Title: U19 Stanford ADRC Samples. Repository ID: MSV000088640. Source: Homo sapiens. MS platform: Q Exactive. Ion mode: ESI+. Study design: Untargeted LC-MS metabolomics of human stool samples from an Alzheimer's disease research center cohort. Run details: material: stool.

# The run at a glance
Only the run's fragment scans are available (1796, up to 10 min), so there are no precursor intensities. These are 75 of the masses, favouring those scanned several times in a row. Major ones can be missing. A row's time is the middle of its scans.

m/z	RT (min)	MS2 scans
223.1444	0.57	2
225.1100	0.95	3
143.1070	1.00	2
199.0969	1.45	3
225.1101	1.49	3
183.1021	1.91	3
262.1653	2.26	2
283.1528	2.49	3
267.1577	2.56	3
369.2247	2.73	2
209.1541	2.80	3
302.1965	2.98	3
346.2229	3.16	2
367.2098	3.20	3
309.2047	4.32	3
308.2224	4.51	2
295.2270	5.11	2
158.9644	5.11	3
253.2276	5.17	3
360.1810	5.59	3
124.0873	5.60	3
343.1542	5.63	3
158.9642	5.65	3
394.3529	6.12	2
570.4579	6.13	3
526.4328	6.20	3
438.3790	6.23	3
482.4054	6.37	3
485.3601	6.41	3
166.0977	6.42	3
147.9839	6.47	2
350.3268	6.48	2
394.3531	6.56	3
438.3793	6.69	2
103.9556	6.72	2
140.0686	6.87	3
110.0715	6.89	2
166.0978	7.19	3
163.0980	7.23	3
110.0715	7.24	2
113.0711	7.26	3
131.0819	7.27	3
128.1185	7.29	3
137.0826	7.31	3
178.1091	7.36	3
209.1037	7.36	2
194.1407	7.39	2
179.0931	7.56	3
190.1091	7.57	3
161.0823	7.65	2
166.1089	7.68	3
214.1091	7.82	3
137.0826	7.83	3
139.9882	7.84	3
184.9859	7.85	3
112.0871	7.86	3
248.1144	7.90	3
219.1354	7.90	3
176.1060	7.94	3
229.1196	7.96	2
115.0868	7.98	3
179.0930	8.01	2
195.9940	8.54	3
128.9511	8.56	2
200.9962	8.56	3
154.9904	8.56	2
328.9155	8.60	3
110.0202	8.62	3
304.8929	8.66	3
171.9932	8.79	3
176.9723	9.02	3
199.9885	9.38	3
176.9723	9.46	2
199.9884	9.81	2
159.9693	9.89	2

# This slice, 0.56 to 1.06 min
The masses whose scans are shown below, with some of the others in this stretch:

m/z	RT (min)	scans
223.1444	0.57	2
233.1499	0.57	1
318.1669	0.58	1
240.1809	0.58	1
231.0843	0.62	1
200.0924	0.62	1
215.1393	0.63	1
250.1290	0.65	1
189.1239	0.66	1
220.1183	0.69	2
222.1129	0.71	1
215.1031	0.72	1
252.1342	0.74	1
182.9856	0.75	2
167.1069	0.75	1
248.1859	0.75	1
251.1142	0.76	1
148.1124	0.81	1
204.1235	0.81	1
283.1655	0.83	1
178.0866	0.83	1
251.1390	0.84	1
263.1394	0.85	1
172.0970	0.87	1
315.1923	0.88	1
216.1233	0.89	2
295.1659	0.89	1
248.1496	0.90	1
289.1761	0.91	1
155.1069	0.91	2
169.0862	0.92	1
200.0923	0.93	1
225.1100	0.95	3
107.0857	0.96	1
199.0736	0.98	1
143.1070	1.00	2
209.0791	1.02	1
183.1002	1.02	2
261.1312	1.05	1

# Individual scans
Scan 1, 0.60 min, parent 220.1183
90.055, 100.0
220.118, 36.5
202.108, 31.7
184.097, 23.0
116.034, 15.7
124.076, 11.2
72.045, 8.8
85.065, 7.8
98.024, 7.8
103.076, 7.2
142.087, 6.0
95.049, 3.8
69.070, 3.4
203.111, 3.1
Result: Level 2: pantothenic acid | C9H17NO5 | [M+H]+ | CC(C)(CO)C(O)C(=O)NCCC(=O)O.
Assigned peaks: 69.070 C5H9+ (loss of C4H9NO5); 72.045 C3H6NO+ (loss of C6H12O4); 85.065 C5H9O+ (loss of C4H9NO4); 90.055 C3H8NO2+ (loss of C6H10O3); 95.049 C6H7O+; 98.024 C4H4NO2+; 103.076 C5H11O2+ (*C(O)C(C)(C)CO); 116.034 C4H6NO3+ (*C(=O)NCCC(=O)O); 124.076 C7H10NO+; 142.087 C7H12NO2+ (loss of C2H6O3); 184.097 C9H14NO3+ (loss of 2 H2O); 202.108 C9H16NO4+ (loss of H2O); 220.118 precursor

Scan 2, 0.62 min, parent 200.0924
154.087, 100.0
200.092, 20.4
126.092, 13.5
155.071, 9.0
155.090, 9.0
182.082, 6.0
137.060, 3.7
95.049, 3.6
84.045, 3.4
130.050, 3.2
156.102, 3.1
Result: Tentative composition C9H14NO4+.
Assigned peaks: 126.092 C7H12NO+ (loss of C2H2O3); 154.087 C8H12NO2+ (loss of CH2O2); 155.071 C8H11O3+ (loss of CH3NO); 182.082 C9H12NO3+ (loss of H2O); 200.092 precursor

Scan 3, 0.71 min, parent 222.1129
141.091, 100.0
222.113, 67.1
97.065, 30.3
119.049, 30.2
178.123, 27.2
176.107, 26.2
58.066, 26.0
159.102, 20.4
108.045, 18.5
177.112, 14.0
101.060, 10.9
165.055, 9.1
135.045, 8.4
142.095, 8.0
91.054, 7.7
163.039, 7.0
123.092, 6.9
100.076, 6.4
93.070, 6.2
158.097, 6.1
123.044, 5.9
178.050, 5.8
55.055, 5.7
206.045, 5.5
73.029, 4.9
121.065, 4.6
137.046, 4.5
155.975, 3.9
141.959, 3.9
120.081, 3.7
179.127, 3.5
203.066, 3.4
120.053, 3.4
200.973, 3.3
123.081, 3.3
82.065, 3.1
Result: Ion formula C12H16NO3+; adduct and structure open.
Assigned peaks: 55.055 C4H7+ (loss of C8H9NO3); 58.066 C3H8N+ (loss of C9H8O3); 73.029 C3H5O2+ (loss of C9H11NO); 91.054 C7H7+ (loss of C5H9NO3); 93.070 C7H9+ (loss of C5H7NO3); 97.065 C6H9O+ (loss of C6H7NO2); 100.076 C5H10NO+ (loss of C7H6O2); 101.060 C5H9O2+ (loss of C7H7NO); 108.045 C6H6NO+ (loss of C6H10O2); 119.049 C8H7O+ (loss of C4H9NO2); 121.065 C8H9O+ (loss of C4H7NO2); 123.044 C7H7O2+ (loss of C5H9NO); 135.045 C8H7O2+ (loss of C4H9NO); 141.091 C8H13O2+ (loss of C4H3NO); 158.097 C11H12N+ (loss of CH2O2 + H2O); 163.039 C9H7O3+ (loss of C3H9N); 165.055 C9H9O3+ (loss of C3H7N); 176.107 C11H14NO+ (loss of CH2O2); 178.050 C9H8NO3+ (loss of C3H8); 178.123 C11H16NO+ (loss of CO2); 222.113 precursor

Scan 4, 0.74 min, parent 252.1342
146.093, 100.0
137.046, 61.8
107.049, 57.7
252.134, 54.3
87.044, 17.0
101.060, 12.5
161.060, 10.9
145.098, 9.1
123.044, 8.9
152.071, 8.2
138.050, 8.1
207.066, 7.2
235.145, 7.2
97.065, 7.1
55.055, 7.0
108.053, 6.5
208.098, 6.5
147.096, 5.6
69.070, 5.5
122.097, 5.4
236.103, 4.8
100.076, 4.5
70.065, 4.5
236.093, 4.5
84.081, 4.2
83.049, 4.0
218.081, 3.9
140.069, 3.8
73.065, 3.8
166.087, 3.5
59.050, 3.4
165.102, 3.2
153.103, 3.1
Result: Ion C12H18N3O3+, likely [M+H]+ of C12H17N3O3; structure open.
Assigned peaks: 55.055 C4H7+ (loss of C8H11N3O3); 69.070 C5H9+ (loss of C7H9N3O3); 70.065 C4H8N+ (loss of C8H10N2O3); 84.081 C5H10N+ (loss of C7H8N2O3); 87.044 C4H7O2+ (loss of C8H11N3O); 97.065 C6H9O+ (loss of C6H9N3O2); 100.076 C5H10NO+ (loss of C7H8N2O2); 101.060 C5H9O2+ (loss of C7H9N3O); 107.049 C7H7O+ (loss of C5H11N3O2); 122.097 C8H12N+ (loss of C4H6N2O3); 123.044 C7H7O2+ (loss of C5H11N3O); 145.098 C6H13N2O2+ (loss of C6H5NO); 146.093 C5H12N3O2+ (loss of C7H6O); 152.071 C8H10NO2+ (loss of C4H8N2O); 161.060 C10H9O2+ (loss of C2H9N3O); 208.098 C11H14NO3+ (loss of CH4N2); 236.103 C11H14N3O3+ (loss of CH4); 252.134 precursor

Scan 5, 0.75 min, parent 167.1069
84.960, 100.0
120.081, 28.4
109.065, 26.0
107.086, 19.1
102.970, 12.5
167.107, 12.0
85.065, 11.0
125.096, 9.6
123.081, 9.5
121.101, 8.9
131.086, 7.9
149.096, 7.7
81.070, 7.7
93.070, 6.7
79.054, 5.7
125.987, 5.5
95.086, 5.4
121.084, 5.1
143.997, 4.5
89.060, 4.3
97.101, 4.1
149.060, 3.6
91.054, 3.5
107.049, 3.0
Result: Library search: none. No confident formula. Precursor loses C2H4O2 to 107.086. By mass alone: 149.096 C10H13O+, 125.096 C8H13O+, 123.081 C8H11O+, 121.101 C9H13+, 120.081 C8H10N+, 109.065 C7H9O+, 107.086 C8H11+, 95.086 C7H11+, 93.070 C7H9+, 85.065 C5H9O+, 81.070 C6H9+, 79.054 C6H7+. Possible markers: 120.081 (phenylalanine immonium).

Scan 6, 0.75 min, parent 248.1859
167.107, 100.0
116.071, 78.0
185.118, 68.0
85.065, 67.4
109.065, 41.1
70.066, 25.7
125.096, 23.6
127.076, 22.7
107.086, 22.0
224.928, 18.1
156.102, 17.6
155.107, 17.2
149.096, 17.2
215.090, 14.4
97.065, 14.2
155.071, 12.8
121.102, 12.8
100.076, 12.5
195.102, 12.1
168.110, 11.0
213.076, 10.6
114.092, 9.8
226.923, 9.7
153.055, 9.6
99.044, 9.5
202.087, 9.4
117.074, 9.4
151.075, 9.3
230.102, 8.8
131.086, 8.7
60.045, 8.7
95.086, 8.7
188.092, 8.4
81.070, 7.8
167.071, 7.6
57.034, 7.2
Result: Tentative composition C12H26NO4+.
Assigned peaks: 57.034 C3H5O+ (loss of C9H21NO3); 81.070 C6H9+; 85.065 C5H9O+ (loss of C7H17NO3); 95.086 C7H11+; 97.065 C6H9O+; 99.044 C5H7O2+; 107.086 C8H11+; 109.065 C7H9O+; 121.102 C9H13+; 125.096 C8H13O+; 127.076 C7H11O2+; 131.086 C10H11+; 149.096 C10H13O+; 155.107 C9H15O2+; 167.107 C10H15O2+; 185.118 C10H17O3+

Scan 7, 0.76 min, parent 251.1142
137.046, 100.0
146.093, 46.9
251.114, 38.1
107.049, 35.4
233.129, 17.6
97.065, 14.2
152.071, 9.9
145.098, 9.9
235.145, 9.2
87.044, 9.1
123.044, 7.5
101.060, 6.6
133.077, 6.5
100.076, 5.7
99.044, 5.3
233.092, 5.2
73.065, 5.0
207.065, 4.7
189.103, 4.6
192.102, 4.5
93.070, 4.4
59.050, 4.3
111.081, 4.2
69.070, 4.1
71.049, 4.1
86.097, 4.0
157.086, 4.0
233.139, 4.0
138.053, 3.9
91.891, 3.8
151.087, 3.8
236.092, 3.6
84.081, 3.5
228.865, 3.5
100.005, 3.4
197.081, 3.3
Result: Ion C11H15N4O3+, likely [M+H]+ of C11H14N4O3; structure open.
Assigned peaks: 59.050 C3H7O+ (loss of C8H8N4O2); 69.070 C5H9+ (loss of C6H6N4O3); 71.049 C4H7O+ (loss of C7H8N4O2); 73.065 C4H9O+ (loss of C7H6N4O2); 86.097 C5H12N+ (loss of C6H3N3O3); 87.044 C4H7O2+ (loss of C7H8N4O); 93.070 C7H9+ (loss of C4H6N4O3); 97.065 C6H9O+ (loss of C5H6N4O2); 99.044 C5H7O2+ (loss of C6H8N4O); 100.076 C5H10NO+ (loss of C6H5N3O2); 101.060 C5H9O2+ (loss of C6H6N4O); 107.049 C7H7O+ (loss of C4H8N4O2); 111.081 C7H11O+ (loss of C4H4N4O2); 123.044 C7H7O2+ (loss of C4H8N4O); 133.077 C8H9N2+ (loss of C3H6N2O3); 137.046 C5H5N4O+ (loss of C6H10O2); 146.093 C5H12N3O2+ (loss of C6H3NO); 152.071 C8H10NO2+ (loss of C3H5N3O); 157.086 C8H13O3+ (loss of C3H2N4); 251.114 precursor

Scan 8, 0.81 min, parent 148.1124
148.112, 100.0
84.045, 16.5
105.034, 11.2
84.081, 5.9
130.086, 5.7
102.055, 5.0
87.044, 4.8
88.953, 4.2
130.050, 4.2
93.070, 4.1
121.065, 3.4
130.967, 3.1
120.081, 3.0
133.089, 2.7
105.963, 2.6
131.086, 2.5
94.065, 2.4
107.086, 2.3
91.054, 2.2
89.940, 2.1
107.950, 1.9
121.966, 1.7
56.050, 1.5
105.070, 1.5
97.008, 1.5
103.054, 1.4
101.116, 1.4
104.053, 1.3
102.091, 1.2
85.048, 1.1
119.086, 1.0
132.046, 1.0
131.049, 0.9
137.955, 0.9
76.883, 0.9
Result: Ion formula C10H14N+; adduct and structure open. May be an in-source fragment.

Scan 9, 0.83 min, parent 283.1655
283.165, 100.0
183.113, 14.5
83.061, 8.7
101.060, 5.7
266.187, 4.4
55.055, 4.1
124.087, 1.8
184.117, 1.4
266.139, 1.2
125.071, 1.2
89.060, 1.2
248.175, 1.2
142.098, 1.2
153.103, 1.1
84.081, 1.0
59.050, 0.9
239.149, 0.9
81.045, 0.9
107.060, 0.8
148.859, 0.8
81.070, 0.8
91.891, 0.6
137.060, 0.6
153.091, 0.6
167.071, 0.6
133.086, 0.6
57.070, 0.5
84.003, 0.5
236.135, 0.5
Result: Ion C14H23N2O4+, likely [M+H]+ of C14H22N2O4; structure open. A better scan would help confirm this.
Assigned peaks: 55.055 C4H7+; 59.050 C3H7O+; 81.045 C4H5N2+; 81.070 C6H9+; 83.061 C4H7N2+; 84.081 C5H10N+ (loss of C9H13NO4); 101.060 C5H9O2+ (loss of C9H14N2O2); 107.060 C6H7N2+ (loss of C8H16O4); 125.071 C6H9N2O+ (loss of C8H14O3); 137.060 C8H9O2+ (loss of C6H14N2O2); 153.103 C8H13N2O+ (loss of C6H10O3); 183.113 C9H15N2O2+ (loss of C5H8O2); 266.139 C14H20NO4+ (loss of NH3); 283.165 precursor

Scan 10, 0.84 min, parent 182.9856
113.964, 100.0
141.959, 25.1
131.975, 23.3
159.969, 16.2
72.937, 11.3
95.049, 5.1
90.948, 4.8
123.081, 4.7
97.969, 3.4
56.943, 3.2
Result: Reads as inorganic or metal-containing ion.

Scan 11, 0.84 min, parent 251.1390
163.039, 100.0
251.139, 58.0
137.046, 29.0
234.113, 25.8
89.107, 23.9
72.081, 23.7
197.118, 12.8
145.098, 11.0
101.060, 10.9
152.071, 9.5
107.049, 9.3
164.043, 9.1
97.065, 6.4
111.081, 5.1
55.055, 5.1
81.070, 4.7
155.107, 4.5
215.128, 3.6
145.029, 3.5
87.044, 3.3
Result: Tentatively Caffeoyl putrescin, NCCCCNC(=O)C=Cc1ccc(O)c(O)c1 (C13H18N2O3, [M+H]+).
Assigned peaks: 55.055 C4H7+ (loss of C9H12N2O3); 72.081 C4H10N+ (loss of C9H9NO3); 81.070 C6H9+ (loss of C7H10N2O3); 89.107 C4H13N2+ (loss of C9H6O3); 97.065 C6H9O+ (loss of C7H10N2O2); 101.060 C5H9O2+ (loss of C8H10N2O); 107.049 C7H7O+ (loss of C6H12N2O2); 111.081 C7H11O+ (loss of C6H8N2O2); 145.098 C6H13N2O2+ (loss of C7H6O); 152.071 C8H10NO2+ (loss of C5H9NO); 155.107 C9H15O2+ (loss of C4H4N2O); 163.039 C9H7O3+ (loss of C4H12N2); 197.118 C11H17O3+ (loss of C2H2N2); 234.113 C13H16NO3+ (loss of NH3); 251.139 precursor
Candidates for C13H18N2O3 [M+H]+, with the chance of each: Caffeoyl putrescin, NCCCCNC(=O)C=Cc1ccc(O)c(O)c1 69%; other 31%

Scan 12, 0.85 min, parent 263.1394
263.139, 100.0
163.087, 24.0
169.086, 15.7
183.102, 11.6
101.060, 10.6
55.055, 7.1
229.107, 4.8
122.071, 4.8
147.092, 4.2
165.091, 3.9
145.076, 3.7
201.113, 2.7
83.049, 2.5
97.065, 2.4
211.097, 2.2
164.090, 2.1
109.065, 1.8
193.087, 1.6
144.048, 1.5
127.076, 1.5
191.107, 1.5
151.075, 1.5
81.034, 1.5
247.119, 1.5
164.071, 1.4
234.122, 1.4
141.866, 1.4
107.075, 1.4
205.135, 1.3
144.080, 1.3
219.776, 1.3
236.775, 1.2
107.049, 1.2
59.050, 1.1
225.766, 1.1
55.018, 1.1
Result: Tentative composition C14H19N2O3+. A better scan would help confirm this.
Assigned peaks: 55.018 C3H3O+; 55.055 C4H7+; 59.050 C3H7O+; 81.034 C5H5O+ (loss of C9H14N2O2); 83.049 C5H7O+ (loss of C9H12N2O2); 97.065 C6H9O+ (loss of C8H10N2O2); 101.060 C5H9O2+ (loss of C9H10N2O); 107.049 C7H7O+ (loss of C7H12N2O2); 109.065 C7H9O+ (loss of C7H10N2O2); 127.076 C7H11O2+ (loss of C7H8N2O); 145.076 C9H9N2+ (loss of C5H10O3); 147.092 C9H11N2+ (loss of C5H8O3); 151.075 C9H11O2+ (loss of C5H8N2O); 163.087 C9H11N2O+ (loss of C5H8O2); 164.071 C9H10NO2+ (loss of C5H9NO); 169.086 C9H13O3+ (loss of C5H6N2); 183.102 C10H15O3+ (loss of C4H4N2); 191.107 C12H15O2+ (loss of C2H4N2O); 193.087 C11H13O3+ (loss of C3H6N2); 263.139 precursor

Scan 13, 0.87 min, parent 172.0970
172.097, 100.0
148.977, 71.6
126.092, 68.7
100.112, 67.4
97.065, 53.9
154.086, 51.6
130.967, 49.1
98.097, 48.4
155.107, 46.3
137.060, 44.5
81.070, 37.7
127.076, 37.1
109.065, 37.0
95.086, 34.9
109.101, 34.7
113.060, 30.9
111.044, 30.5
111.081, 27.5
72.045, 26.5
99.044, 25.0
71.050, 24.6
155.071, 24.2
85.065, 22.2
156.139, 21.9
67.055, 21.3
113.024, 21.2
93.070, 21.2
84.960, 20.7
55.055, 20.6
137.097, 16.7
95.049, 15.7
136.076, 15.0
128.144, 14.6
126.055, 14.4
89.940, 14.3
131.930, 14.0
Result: Ion formula C8H14NO3+; adduct and structure open.
Assigned peaks: 55.055 C4H7+ (loss of C4H7NO3); 67.055 C5H7+ (loss of C3H7NO3); 71.050 C4H7O+ (loss of C4H7NO2); 72.045 C3H6NO+ (loss of C5H8O2); 81.070 C6H9+ (loss of C2H5NO3); 85.065 C5H9O+ (loss of C3H5NO2); 93.070 C7H9+ (loss of CH5NO3); 95.049 C6H7O+ (loss of C2H7NO2); 95.086 C7H11+ (loss of CH3NO3); 97.065 C6H9O+ (loss of C2H5NO2); 98.097 C6H12N+ (loss of C2H2O3); 99.044 C5H7O2+ (loss of C3H7NO); 100.112 C6H14N+ (loss of C2O3); 109.065 C7H9O+ (loss of CH5NO2); 111.044 C6H7O2+ (loss of C2H7NO); 111.081 C7H11O+ (loss of CH3NO2); 113.024 C5H5O3+ (loss of C3H9N); 113.060 C6H9O2+ (loss of C2H5NO); 126.055 C6H8NO2+ (loss of C2H6O); 126.092 C7H12NO+ (loss of CH2O2); 127.076 C7H11O2+ (loss of CH3NO); 136.076 C8H10NO+ (loss of 2 H2O); 137.060 C8H9O2+ (loss of H2O + NH3); 154.086 C8H12NO2+ (loss of H2O); 155.071 C8H11O3+ (loss of NH3); 172.097 precursor

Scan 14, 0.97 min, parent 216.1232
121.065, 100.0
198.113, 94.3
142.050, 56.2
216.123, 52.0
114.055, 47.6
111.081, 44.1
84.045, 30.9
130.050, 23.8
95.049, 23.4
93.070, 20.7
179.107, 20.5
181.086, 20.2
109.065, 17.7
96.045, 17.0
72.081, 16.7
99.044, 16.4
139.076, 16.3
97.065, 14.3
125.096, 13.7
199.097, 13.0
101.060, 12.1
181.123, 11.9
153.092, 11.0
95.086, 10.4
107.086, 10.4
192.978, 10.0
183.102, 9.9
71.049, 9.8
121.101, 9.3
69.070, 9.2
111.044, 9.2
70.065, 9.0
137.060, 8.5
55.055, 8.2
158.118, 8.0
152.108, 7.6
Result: Ion C10H18NO4+, likely [M+H]+ of C10H17NO4; structure open.
Assigned peaks: 55.055 C4H7+ (loss of C6H11NO4); 69.070 C5H9+ (loss of C5H9NO4); 70.065 C4H8N+ (loss of C6H10O4); 71.049 C4H7O+ (loss of C6H11NO3); 72.081 C4H10N+ (loss of C6H8O4); 84.045 C4H6NO+ (loss of C6H12O3); 93.070 C7H9+ (loss of C3H9NO4); 95.049 C6H7O+ (loss of C4H11NO3); 95.086 C7H11+ (loss of C3H7NO4); 96.045 C5H6NO+ (loss of C5H12O3); 97.065 C6H9O+ (loss of C4H9NO3); 99.044 C5H7O2+ (loss of C5H11NO2); 101.060 C5H9O2+ (loss of C5H9NO2); 107.086 C8H11+ (loss of C2H7NO4); 109.065 C7H9O+ (loss of C3H9NO3); 111.044 C6H7O2+ (loss of C4H11NO2); 111.081 C7H11O+ (loss of C3H7NO3); 114.055 C5H8NO2+ (loss of C5H10O2); 121.065 C8H9O+; 121.101 C9H13+ (loss of CH5NO4); 125.096 C8H13O+ (loss of C2H5NO3); 130.050 C5H8NO3+ (loss of C5H10O); 137.060 C8H9O2+; 139.076 C8H11O2+ (loss of C2H7NO2); 142.050 C6H8NO3+ (loss of C4H10O); 152.108 C9H14NO+ (loss of CH2O2 + H2O); 153.092 C9H13O2+ (loss of CH5NO2); 158.118 C8H16NO2+ (loss of C2H2O2); 181.086 C10H13O3+ (loss of H2O + NH3); 198.113 C10H16NO3+ (loss of H2O); 199.097 C10H15O4+ (loss of NH3); 216.123 precursor

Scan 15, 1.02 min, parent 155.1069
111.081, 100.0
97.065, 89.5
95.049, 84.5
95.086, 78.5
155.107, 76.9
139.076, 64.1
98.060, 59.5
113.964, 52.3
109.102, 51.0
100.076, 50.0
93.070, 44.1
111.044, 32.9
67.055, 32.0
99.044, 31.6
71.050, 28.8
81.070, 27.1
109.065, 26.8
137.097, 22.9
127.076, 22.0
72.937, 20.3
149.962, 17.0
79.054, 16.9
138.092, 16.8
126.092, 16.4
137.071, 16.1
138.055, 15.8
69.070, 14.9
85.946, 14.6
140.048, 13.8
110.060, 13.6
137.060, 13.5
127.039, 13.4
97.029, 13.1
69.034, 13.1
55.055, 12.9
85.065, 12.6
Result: Ion C9H15O2+, likely [M+H]+ of C9H14O2; structure open.
Assigned peaks: 55.055 C4H7+ (loss of C5H8O2); 67.055 C5H7+ (loss of C4H8O2); 69.034 C4H5O+ (loss of C5H10O); 69.070 C5H9+ (loss of C4H6O2); 71.050 C4H7O+ (loss of C5H8O); 79.054 C6H7+ (loss of C3H8O2); 81.070 C6H9+ (loss of C3H6O2); 85.065 C5H9O+ (loss of C4H6O); 93.070 C7H9+ (loss of C2H6O2); 95.049 C6H7O+ (loss of C3H8O); 95.086 C7H11+ (loss of C2H4O2); 97.029 C5H5O2+ (loss of C4H10); 97.065 C6H9O+ (loss of C3H6O); 99.044 C5H7O2+ (loss of C4H8); 109.065 C7H9O+ (loss of C2H6O); 109.102 C8H13+ (loss of CH2O2); 111.044 C6H7O2+ (loss of C3H8); 111.081 C7H11O+ (loss of C2H4O); 127.076 C7H11O2+ (loss of C2H4); 137.097 C9H13O+ (loss of H2O); 139.076 C8H11O2+ (loss of CH4); 155.107 precursor
Candidates for C9H14O2 [M+H]+, with the chance of each: 4-methyloct-3-ene-2,7-dione, CC(=O)C=C(C)CCC(C)=O 6%; 3-methyloct-3-ene-2,7-dione, CC(=O)CCC=C(C)C(C)=O 6%; other 88%

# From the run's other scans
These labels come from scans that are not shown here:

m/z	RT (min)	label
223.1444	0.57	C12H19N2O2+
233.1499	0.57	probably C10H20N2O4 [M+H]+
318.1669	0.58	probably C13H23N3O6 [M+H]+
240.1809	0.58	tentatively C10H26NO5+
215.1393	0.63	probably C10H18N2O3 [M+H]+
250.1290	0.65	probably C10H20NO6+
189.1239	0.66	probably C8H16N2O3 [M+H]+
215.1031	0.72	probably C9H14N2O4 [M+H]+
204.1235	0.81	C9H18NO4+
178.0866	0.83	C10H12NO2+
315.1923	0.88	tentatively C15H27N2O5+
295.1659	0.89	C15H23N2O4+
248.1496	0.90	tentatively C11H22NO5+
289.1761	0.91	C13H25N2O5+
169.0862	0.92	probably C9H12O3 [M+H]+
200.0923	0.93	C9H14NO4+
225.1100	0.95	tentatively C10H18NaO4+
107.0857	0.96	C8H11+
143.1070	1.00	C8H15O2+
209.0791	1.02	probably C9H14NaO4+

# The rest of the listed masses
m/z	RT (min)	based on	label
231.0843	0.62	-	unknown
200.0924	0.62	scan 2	tentatively C9H14NO4+
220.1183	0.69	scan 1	putatively pantothenic acid, C9H17NO5 [M+H]+
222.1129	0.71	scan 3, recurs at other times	C12H16NO3+ (perhaps background, or a peak's tail)
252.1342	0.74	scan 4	probably C12H17N3O3 [M+H]+
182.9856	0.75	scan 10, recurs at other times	probably an inorganic or metal-containing ion (perhaps background, or a peak's tail)
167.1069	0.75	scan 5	unknown
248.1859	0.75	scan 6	tentatively C12H26NO4+
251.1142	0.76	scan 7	probably C11H14N4O3 [M+H]+
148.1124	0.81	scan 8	probably C10H14N+
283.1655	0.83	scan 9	probably C14H22N2O4 [M+H]+
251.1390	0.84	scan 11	tentatively Caffeoyl putrescin, C13H18N2O3 [M+H]+
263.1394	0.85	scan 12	tentatively C14H19N2O3+
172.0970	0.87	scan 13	C8H14NO3+
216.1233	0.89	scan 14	probably C10H17NO4 [M+H]+
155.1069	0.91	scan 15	probably C9H14O2 [M+H]+
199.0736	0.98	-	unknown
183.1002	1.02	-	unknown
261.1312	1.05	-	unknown